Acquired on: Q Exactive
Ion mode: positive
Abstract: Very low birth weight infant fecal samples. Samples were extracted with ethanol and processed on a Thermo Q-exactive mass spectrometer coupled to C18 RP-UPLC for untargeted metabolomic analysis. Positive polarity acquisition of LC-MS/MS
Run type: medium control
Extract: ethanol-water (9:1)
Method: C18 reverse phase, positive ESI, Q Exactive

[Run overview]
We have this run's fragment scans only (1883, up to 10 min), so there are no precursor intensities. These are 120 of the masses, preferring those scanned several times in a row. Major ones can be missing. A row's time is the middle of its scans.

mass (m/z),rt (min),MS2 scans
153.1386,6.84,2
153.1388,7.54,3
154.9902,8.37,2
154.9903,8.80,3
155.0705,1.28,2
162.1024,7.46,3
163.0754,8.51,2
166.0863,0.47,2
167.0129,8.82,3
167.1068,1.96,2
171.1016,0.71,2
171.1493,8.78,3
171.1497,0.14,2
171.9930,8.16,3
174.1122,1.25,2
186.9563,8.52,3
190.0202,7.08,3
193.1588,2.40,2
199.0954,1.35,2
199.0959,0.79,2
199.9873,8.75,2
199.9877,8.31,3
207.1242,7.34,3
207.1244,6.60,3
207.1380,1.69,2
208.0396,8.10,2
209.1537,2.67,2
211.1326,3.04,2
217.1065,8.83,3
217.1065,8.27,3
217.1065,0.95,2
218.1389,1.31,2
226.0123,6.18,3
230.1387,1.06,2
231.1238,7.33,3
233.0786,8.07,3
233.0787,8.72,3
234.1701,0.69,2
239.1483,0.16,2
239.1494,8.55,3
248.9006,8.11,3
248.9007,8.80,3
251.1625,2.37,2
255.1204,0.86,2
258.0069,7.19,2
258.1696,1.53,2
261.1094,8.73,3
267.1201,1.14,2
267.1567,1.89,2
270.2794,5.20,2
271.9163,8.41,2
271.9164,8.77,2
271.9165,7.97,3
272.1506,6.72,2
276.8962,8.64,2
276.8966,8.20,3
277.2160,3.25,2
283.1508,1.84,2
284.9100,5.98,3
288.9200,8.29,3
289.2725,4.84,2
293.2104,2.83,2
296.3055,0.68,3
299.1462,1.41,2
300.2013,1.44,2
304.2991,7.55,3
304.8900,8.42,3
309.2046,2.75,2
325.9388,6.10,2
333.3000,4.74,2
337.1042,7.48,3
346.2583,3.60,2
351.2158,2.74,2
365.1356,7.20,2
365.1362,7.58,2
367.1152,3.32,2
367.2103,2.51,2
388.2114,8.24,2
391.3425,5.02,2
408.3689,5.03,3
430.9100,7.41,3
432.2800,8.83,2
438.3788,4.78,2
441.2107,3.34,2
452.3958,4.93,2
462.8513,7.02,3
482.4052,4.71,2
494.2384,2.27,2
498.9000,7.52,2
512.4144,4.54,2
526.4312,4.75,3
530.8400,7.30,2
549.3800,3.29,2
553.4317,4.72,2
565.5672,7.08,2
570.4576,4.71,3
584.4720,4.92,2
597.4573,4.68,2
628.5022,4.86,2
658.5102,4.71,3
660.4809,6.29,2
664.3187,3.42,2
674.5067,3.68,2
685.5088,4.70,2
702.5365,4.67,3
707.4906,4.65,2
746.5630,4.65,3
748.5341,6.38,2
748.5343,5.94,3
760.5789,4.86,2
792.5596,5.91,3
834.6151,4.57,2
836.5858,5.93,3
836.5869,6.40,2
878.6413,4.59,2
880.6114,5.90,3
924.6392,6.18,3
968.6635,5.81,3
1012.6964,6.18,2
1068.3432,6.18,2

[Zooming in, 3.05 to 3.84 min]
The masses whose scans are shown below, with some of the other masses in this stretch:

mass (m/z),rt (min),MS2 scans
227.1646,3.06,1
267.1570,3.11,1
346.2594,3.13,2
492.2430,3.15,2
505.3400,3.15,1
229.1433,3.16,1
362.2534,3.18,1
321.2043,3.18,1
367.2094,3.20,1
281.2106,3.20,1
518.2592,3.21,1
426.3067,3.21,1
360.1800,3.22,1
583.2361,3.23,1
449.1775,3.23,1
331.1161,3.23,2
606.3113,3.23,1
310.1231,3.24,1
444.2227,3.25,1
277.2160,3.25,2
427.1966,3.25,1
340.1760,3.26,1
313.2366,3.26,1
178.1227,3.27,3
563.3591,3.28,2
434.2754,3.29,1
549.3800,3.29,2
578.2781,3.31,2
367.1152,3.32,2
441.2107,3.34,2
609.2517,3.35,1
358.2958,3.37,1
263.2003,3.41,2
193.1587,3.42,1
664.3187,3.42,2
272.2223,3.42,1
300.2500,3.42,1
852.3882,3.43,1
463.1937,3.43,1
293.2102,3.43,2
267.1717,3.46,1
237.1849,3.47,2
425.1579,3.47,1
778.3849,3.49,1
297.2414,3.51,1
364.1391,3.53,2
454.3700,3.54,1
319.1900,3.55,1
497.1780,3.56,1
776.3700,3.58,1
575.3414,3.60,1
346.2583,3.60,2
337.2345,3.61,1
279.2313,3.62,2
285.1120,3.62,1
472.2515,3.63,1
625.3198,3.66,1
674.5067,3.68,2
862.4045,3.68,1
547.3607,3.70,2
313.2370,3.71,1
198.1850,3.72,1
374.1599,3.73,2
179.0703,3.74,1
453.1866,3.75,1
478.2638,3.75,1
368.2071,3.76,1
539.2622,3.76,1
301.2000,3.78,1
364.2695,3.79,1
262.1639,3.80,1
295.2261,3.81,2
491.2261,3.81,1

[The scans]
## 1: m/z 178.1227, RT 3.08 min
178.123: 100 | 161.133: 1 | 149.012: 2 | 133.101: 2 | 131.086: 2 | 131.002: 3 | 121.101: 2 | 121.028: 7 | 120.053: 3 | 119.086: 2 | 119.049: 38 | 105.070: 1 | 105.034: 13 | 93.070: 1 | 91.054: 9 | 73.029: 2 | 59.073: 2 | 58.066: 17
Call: Fragment formulas: 133.101 C10H13+, 119.086 C9H11+, 119.049 C8H7O+, 105.034 C7H5O+, 91.054 C7H7+, 58.066 C3H8N+. Ion formula C11H16NO+; adduct and structure open.
Ranked candidates for C11H16NO [M]+:
- (2-formylphenyl)methyl-trimethylazanium, C[N+](C)(C)Cc1ccccc1C=O, p=0.16
- trimethyl(phenacyl)azanium, C[N+](C)(C)CC(=O)c1ccccc1, p=0.09
- (3-formylphenyl)methyl-trimethylazanium, C[N+](C)(C)Cc1cccc(C=O)c1, p=0.06
- none of these, p=0.69

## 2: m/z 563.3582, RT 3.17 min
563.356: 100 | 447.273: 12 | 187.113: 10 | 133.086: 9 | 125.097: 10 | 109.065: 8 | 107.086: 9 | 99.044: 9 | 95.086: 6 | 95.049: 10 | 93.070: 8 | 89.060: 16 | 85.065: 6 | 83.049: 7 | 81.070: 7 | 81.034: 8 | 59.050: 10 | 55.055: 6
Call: Tentative composition C32H51O8+.
Ranked candidates for C32H50O8 [M+H]+:
- C=C1C=C(C)C(C)(O)CC(O)CC(=O)C(O)C(O)C(C)CC(C)OC(=O)C(C)=CCCC=CC2OC2CC(C)C1, p=0.19
- none of these, p=0.81

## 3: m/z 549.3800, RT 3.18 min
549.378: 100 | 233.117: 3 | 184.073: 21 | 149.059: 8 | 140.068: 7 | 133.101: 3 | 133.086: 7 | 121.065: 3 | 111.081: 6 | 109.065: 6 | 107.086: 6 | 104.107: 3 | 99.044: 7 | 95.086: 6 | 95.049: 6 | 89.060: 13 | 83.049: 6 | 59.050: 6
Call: Low-mass fragments fit 133.086 C6H13O3+, 109.065 C7H9O+, 95.086 C7H11+, 89.060 C4H9O2+, 59.050 C3H7O+. Commonly read as 133.086 (polyethylene glycol unit), 89.060 (polyethylene glycol unit), though other structures fit.

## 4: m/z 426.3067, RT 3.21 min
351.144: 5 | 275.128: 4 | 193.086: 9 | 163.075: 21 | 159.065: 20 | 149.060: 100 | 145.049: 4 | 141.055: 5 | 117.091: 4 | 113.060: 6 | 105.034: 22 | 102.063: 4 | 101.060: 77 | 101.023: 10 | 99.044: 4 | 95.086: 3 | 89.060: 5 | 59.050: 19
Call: Likely formula C20H40O8 ([M+NH4]+, ion C20H44NO8+). A better scan would help confirm this.
Ranked candidates for C20H40O8 [M+NH4]+:
- CC(=O)OCC(C)OCC(C)OCC(C)OCC(C)OCC(C)OCC(C)O (in silico), p=0.09
- CC(=O)OC(C)COC(C)COC(C)COC(C)COC(C)COC(C)CO (in silico), p=0.03
- none of these, p=0.88

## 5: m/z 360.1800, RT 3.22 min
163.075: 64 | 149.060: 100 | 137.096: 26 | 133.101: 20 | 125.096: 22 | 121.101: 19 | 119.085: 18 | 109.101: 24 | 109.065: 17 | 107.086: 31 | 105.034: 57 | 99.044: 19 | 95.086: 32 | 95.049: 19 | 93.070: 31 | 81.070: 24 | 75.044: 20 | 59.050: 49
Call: Tentative composition C20H26NO5+.

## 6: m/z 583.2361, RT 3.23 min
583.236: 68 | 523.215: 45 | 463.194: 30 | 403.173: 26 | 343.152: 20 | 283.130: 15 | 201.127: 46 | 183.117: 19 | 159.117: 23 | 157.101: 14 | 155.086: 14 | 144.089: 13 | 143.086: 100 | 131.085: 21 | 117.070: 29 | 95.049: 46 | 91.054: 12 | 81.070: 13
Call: Mass differences fit C2H4O2 to 523.215, C6H12O6 to 403.173. Tentative composition C26H40NaO13+.

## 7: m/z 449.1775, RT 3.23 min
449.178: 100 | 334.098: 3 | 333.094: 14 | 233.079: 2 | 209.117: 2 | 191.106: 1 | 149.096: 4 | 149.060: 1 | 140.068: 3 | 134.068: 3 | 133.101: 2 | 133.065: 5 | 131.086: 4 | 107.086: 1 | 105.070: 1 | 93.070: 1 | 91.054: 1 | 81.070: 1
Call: Likely formula C21H30O9 ([M+Na]+, ion C21H30NaO9+). This ion alone may not settle the call.

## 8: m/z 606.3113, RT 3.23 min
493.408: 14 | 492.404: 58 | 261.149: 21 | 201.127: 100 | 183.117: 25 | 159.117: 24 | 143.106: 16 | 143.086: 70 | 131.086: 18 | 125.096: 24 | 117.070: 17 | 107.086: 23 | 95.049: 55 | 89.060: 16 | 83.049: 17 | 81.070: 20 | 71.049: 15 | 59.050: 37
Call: Low-mass fragments fit 159.117 C12H15+, 143.086 C11H11+, 125.096 C8H13O+, 107.086 C8H11+, 59.050 C3H7O+.

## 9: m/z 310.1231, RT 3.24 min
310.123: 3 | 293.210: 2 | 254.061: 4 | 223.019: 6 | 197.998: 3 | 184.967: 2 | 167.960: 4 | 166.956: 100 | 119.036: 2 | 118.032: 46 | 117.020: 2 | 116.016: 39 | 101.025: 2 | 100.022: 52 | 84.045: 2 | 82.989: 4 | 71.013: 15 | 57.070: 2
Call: Likely formula C12H24NO4PS ([M+H]+, ion C12H25NO4PS+).

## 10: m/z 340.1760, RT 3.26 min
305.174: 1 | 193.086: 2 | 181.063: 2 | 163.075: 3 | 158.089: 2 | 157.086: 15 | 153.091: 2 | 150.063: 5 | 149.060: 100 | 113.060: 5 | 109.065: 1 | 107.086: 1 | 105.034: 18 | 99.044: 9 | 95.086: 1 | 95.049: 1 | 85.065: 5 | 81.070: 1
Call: Peaks explained: 157.086 C8H13O3+, 149.060 C9H9O2+, 105.034 C7H5O+. Likely formula C17H22O6 ([M+NH4]+, ion C17H26NO6+).
Ranked candidates for C17H22O6 [M+NH4]+:
- CC(=O)CCCC(=O)OCCOCCOC(=O)c1ccccc1 (in silico), p=0.16
- none of these, p=0.84

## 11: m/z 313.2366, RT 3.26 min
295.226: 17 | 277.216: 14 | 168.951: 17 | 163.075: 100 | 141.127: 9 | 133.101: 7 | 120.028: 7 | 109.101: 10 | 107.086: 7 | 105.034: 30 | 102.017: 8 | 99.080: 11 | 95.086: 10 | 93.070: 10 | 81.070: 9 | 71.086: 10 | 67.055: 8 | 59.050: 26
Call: Likely formula C18H32O4 ([M+H]+, ion C18H33O4+).

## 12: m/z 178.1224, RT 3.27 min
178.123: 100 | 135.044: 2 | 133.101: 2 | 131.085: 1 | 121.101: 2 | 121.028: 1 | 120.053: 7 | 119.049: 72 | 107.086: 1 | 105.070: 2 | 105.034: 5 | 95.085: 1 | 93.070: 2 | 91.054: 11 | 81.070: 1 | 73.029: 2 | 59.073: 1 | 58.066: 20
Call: Ion formula C11H16NO+; adduct and structure open.
Ranked candidates for C11H16NO [M]+:
- trimethyl(phenacyl)azanium, C[N+](C)(C)CC(=O)c1ccccc1, p=0.36
- (2-formylphenyl)methyl-trimethylazanium, C[N+](C)(C)Cc1ccccc1C=O, p=0.06
- (3-formylphenyl)methyl-trimethylazanium, C[N+](C)(C)Cc1cccc(C=O)c1, p=0.05
- none of these, p=0.53

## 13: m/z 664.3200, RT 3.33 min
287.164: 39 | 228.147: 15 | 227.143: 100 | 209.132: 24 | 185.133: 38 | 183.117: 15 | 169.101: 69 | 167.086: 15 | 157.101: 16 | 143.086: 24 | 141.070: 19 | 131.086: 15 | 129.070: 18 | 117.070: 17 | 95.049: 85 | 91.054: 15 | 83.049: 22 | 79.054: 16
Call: Likely formula C30H46O15 ([M+NH4]+, ion C30H50NO15+).

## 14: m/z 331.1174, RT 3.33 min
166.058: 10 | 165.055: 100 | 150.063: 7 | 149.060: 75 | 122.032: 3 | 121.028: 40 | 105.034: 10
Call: Likely formula C18H18O6 ([M+H]+, ion C18H19O6+). Likely class: Benzene and substituted derivatives.
Ranked candidates for C18H18O6 [M+H]+:
- O=C(OCCOCCOC(=O)c1ccc(O)cc1)c1ccccc1 (in silico), p=0.15
- O=C(OCCOCCOC(=O)c1ccccc1O)c1ccccc1 (in silico), p=0.03
- none of these, p=0.82

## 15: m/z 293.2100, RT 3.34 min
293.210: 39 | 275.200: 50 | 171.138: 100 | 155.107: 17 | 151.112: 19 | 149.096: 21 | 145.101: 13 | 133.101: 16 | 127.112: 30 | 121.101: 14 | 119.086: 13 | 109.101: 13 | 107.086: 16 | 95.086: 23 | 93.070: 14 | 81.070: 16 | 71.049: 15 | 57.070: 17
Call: Fragment formulas: 275.200 C18H27O2+, 171.138 C10H19O2+, 127.112 C8H15O+. Ion formula C18H29O3+; adduct and structure open.

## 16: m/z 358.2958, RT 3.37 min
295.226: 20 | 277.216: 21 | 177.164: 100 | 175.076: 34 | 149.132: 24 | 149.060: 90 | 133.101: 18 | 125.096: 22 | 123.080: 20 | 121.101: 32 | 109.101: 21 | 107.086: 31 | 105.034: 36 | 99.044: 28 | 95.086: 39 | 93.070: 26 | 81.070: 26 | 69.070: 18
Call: Tentative composition C20H40NO4+.

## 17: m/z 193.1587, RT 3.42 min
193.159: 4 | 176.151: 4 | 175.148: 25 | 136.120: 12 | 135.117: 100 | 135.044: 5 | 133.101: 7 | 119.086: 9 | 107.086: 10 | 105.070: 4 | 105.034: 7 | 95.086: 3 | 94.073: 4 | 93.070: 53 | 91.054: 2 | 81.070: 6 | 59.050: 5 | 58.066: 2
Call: Peaks explained: 175.148 C13H19+, 135.117 C10H15+, 107.086 C8H11+, 93.070 C7H9+. Ion formula C13H21O+; adduct and structure open.

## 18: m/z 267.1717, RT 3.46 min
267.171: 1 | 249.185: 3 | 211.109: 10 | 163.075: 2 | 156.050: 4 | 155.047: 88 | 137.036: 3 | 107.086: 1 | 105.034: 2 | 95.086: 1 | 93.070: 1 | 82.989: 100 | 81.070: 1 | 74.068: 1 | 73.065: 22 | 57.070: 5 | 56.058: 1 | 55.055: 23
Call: Fragments: 155.047 C4H12O4P+, 82.989 H4O3P+, 73.065 C4H9O+, 55.055 C4H7+. Likely formula C12H27O4P ([M+H]+, ion C12H28O4P+).

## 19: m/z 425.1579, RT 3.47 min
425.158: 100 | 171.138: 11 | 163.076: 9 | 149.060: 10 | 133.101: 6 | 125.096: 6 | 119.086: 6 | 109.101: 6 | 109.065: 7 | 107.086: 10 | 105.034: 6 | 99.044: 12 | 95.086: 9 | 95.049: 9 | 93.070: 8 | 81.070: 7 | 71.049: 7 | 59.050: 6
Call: Fragments: 171.138 C10H19O2+, 99.044 C5H7O2+. C19H30KO8+ fits the precursor's mass; [M+K]+ of C19H30O8. Structure not assigned.

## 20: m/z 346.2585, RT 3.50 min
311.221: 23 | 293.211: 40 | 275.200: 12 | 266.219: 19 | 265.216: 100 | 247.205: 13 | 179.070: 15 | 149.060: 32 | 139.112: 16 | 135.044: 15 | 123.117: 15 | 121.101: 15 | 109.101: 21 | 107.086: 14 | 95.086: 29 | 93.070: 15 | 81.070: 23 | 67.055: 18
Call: Likely formula C18H32O5 ([M+NH4]+, ion C18H36NO5+).

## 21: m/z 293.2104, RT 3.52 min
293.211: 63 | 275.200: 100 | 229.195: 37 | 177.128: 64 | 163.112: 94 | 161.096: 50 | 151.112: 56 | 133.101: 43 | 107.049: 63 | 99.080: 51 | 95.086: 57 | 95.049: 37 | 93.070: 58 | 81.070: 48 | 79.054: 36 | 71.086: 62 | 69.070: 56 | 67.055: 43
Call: Ion formula C18H29O3+; adduct and structure open.

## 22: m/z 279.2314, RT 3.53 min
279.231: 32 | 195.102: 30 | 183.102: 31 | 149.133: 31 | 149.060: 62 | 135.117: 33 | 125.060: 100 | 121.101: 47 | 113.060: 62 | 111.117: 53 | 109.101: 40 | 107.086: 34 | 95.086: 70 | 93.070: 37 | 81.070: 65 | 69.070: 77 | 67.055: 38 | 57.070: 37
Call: Ion formula C18H31O2+; adduct and structure open.
Ranked candidates for C18H30O2 [M+H]+:
- 7,11-diethyl-3-methyltrideca-2,4,10-trienoic acid, CCC(=CCCC(CC)CC=CC(C)=CC(=O)O)CC, p=0.06
- 3,7,10,11-tetramethyldodeca-2,6,10-trienyl acetate, CC(=O)OCC=C(C)CCC=C(C)CCC(C)=C(C)C, p=0.05
- none of these, p=0.89

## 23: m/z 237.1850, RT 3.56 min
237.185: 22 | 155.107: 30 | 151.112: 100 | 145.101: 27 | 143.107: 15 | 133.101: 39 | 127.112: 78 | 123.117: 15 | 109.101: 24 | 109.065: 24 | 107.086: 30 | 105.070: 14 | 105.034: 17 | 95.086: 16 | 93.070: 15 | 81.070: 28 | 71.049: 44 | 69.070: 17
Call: Ion formula C15H25O2+; adduct and structure open.

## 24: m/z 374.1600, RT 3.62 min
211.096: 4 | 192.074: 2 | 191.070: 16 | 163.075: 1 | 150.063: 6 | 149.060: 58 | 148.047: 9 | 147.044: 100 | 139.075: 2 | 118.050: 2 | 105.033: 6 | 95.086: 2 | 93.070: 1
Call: Likely formula C20H20O6 ([M+NH4]+, ion C20H24NO6+).

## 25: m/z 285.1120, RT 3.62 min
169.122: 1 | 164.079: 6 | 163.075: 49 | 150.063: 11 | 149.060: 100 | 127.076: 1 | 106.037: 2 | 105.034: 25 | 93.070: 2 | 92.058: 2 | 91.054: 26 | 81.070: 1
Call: Likely formula C17H16O4 ([M+H]+, ion C17H17O4+). Likely class: Benzene and substituted derivatives.
Ranked candidates for C17H16O4 [M+H]+:
- 2-(2-phenylacetyl)oxyethyl benzoate, O=C(Cc1ccccc1)OCCOC(=O)c1ccccc1, p=0.48
- none of these, p=0.52

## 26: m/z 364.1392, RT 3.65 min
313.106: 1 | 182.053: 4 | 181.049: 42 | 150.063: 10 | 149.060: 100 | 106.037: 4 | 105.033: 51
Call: Likely formula C18H18O7 ([M+NH4]+, ion C18H22NO7+).

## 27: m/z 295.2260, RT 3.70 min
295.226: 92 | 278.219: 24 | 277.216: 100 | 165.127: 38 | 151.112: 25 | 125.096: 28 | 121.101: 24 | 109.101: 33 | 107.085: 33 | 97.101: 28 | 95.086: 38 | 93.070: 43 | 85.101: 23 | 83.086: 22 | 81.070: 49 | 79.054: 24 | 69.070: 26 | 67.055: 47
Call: Ion formula C18H31O3+; adduct and structure open.

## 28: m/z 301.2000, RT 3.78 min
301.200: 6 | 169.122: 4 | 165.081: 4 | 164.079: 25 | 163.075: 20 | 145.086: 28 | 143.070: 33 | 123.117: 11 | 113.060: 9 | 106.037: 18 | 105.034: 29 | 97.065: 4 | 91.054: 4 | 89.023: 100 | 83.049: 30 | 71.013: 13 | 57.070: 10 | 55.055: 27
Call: Assigned ions: 143.070 C7H11O3+, 89.023 C3H5O3+. Ion formula C16H29O5+; adduct and structure open. Likely class: Fatty Acyls.
Ranked candidates for C16H28O5 [M+H]+:
- C=C(C)COC(CC(=O)OCCCC)C(=O)OCCCC (in silico), p=0.07
- C=CCCOC(CC(=O)OCCCC)C(=O)OCCCC (in silico), p=0.03
- none of these, p=0.90

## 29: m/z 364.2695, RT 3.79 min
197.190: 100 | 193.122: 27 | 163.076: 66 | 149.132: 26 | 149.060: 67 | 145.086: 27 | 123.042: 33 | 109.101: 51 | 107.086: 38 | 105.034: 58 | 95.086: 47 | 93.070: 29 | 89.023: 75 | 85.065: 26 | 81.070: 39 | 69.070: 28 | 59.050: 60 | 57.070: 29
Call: Tentative composition C18H38NO6+. This ion alone may not settle the call.

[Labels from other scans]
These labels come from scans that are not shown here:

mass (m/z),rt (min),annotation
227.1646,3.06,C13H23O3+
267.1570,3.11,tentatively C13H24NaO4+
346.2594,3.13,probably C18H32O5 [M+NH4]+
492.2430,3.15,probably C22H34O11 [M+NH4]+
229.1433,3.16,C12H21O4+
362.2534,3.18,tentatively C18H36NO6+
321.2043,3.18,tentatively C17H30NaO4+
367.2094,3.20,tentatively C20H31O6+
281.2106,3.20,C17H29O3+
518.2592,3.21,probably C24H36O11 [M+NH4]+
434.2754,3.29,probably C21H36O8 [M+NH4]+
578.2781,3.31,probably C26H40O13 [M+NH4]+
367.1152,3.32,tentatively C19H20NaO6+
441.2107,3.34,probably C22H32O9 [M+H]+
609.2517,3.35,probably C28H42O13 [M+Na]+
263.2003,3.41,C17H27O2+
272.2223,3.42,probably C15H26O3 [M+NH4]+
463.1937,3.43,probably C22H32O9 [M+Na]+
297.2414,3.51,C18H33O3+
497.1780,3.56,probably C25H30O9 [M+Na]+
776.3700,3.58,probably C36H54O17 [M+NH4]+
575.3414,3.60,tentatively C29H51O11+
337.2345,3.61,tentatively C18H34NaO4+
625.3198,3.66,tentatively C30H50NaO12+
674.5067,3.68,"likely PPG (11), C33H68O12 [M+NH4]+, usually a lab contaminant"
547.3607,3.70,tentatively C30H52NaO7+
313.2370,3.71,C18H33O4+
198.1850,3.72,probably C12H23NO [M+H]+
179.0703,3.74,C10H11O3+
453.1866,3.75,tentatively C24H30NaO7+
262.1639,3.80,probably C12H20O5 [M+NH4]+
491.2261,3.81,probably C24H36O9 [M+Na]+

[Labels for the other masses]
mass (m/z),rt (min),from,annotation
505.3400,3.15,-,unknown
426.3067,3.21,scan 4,probably C20H40O8 [M+NH4]+
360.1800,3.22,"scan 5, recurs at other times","tentatively C20H26NO5+ (perhaps background, or a peak's tail)"
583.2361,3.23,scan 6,tentatively C26H40NaO13+
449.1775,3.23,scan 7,probably C21H30O9 [M+Na]+
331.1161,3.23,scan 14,probably C18H18O6 [M+H]+
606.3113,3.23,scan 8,unknown
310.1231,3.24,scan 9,probably C12H24NO4PS [M+H]+
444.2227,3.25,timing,probably [M+NH4]+ of the molecule that gives 449.1775 (C21H30O9)
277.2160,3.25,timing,probably [M+H-2H2O]+ of the molecule that gives 313.2366 (C18H32O4)
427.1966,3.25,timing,probably [M+H]+ of the molecule that gives 449.1775 (C21H30O9)
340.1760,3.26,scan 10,probably C17H22O6 [M+NH4]+
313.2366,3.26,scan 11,probably C18H32O4 [M+H]+
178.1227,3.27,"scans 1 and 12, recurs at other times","C11H16NO+ (perhaps background, or a peak's tail)"
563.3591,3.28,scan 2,tentatively C32H51O8+
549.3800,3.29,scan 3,unknown
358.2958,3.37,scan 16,tentatively C20H40NO4+
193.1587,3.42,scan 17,C13H21O+
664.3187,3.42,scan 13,probably C30H46O15 [M+NH4]+
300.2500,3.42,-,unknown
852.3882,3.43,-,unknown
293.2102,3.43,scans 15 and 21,C18H29O3+
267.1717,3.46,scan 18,probably C12H27O4P [M+H]+
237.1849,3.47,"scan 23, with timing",probably [M+H-H2O]+ of the molecule that gives 272.2223 (C15H26O3)
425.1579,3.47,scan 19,probably C19H30O8 [M+K]+
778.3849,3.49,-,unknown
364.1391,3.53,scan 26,probably C18H18O7 [M+NH4]+
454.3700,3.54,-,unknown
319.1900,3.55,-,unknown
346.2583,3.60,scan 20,probably C18H32O5 [M+NH4]+
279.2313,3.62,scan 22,C18H31O2+
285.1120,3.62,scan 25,probably C17H16O4 [M+H]+
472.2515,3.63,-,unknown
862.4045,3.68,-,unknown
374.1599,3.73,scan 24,probably C20H20O6 [M+NH4]+
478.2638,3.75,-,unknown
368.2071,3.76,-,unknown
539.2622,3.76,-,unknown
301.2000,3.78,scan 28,C16H29O5+
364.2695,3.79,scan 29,tentatively C18H38NO6+
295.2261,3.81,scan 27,C18H31O3+

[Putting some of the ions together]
- At 3.23 min, 3 masses probably come from one molecule, C21H30O9: 449.1775 [M+Na]+, 427.1966 [M+H]+ and 444.2227 [M+NH4]+.
- At 3.26 min, 2 masses probably come from one molecule, C18H32O4: 313.2366 [M+H]+ and 277.2160 [M+H-2H2O]+.
- At 3.42 min, 2 masses probably come from one molecule, C15H26O3: 272.2223 [M+NH4]+ and 237.1849 [M+H-H2O]+.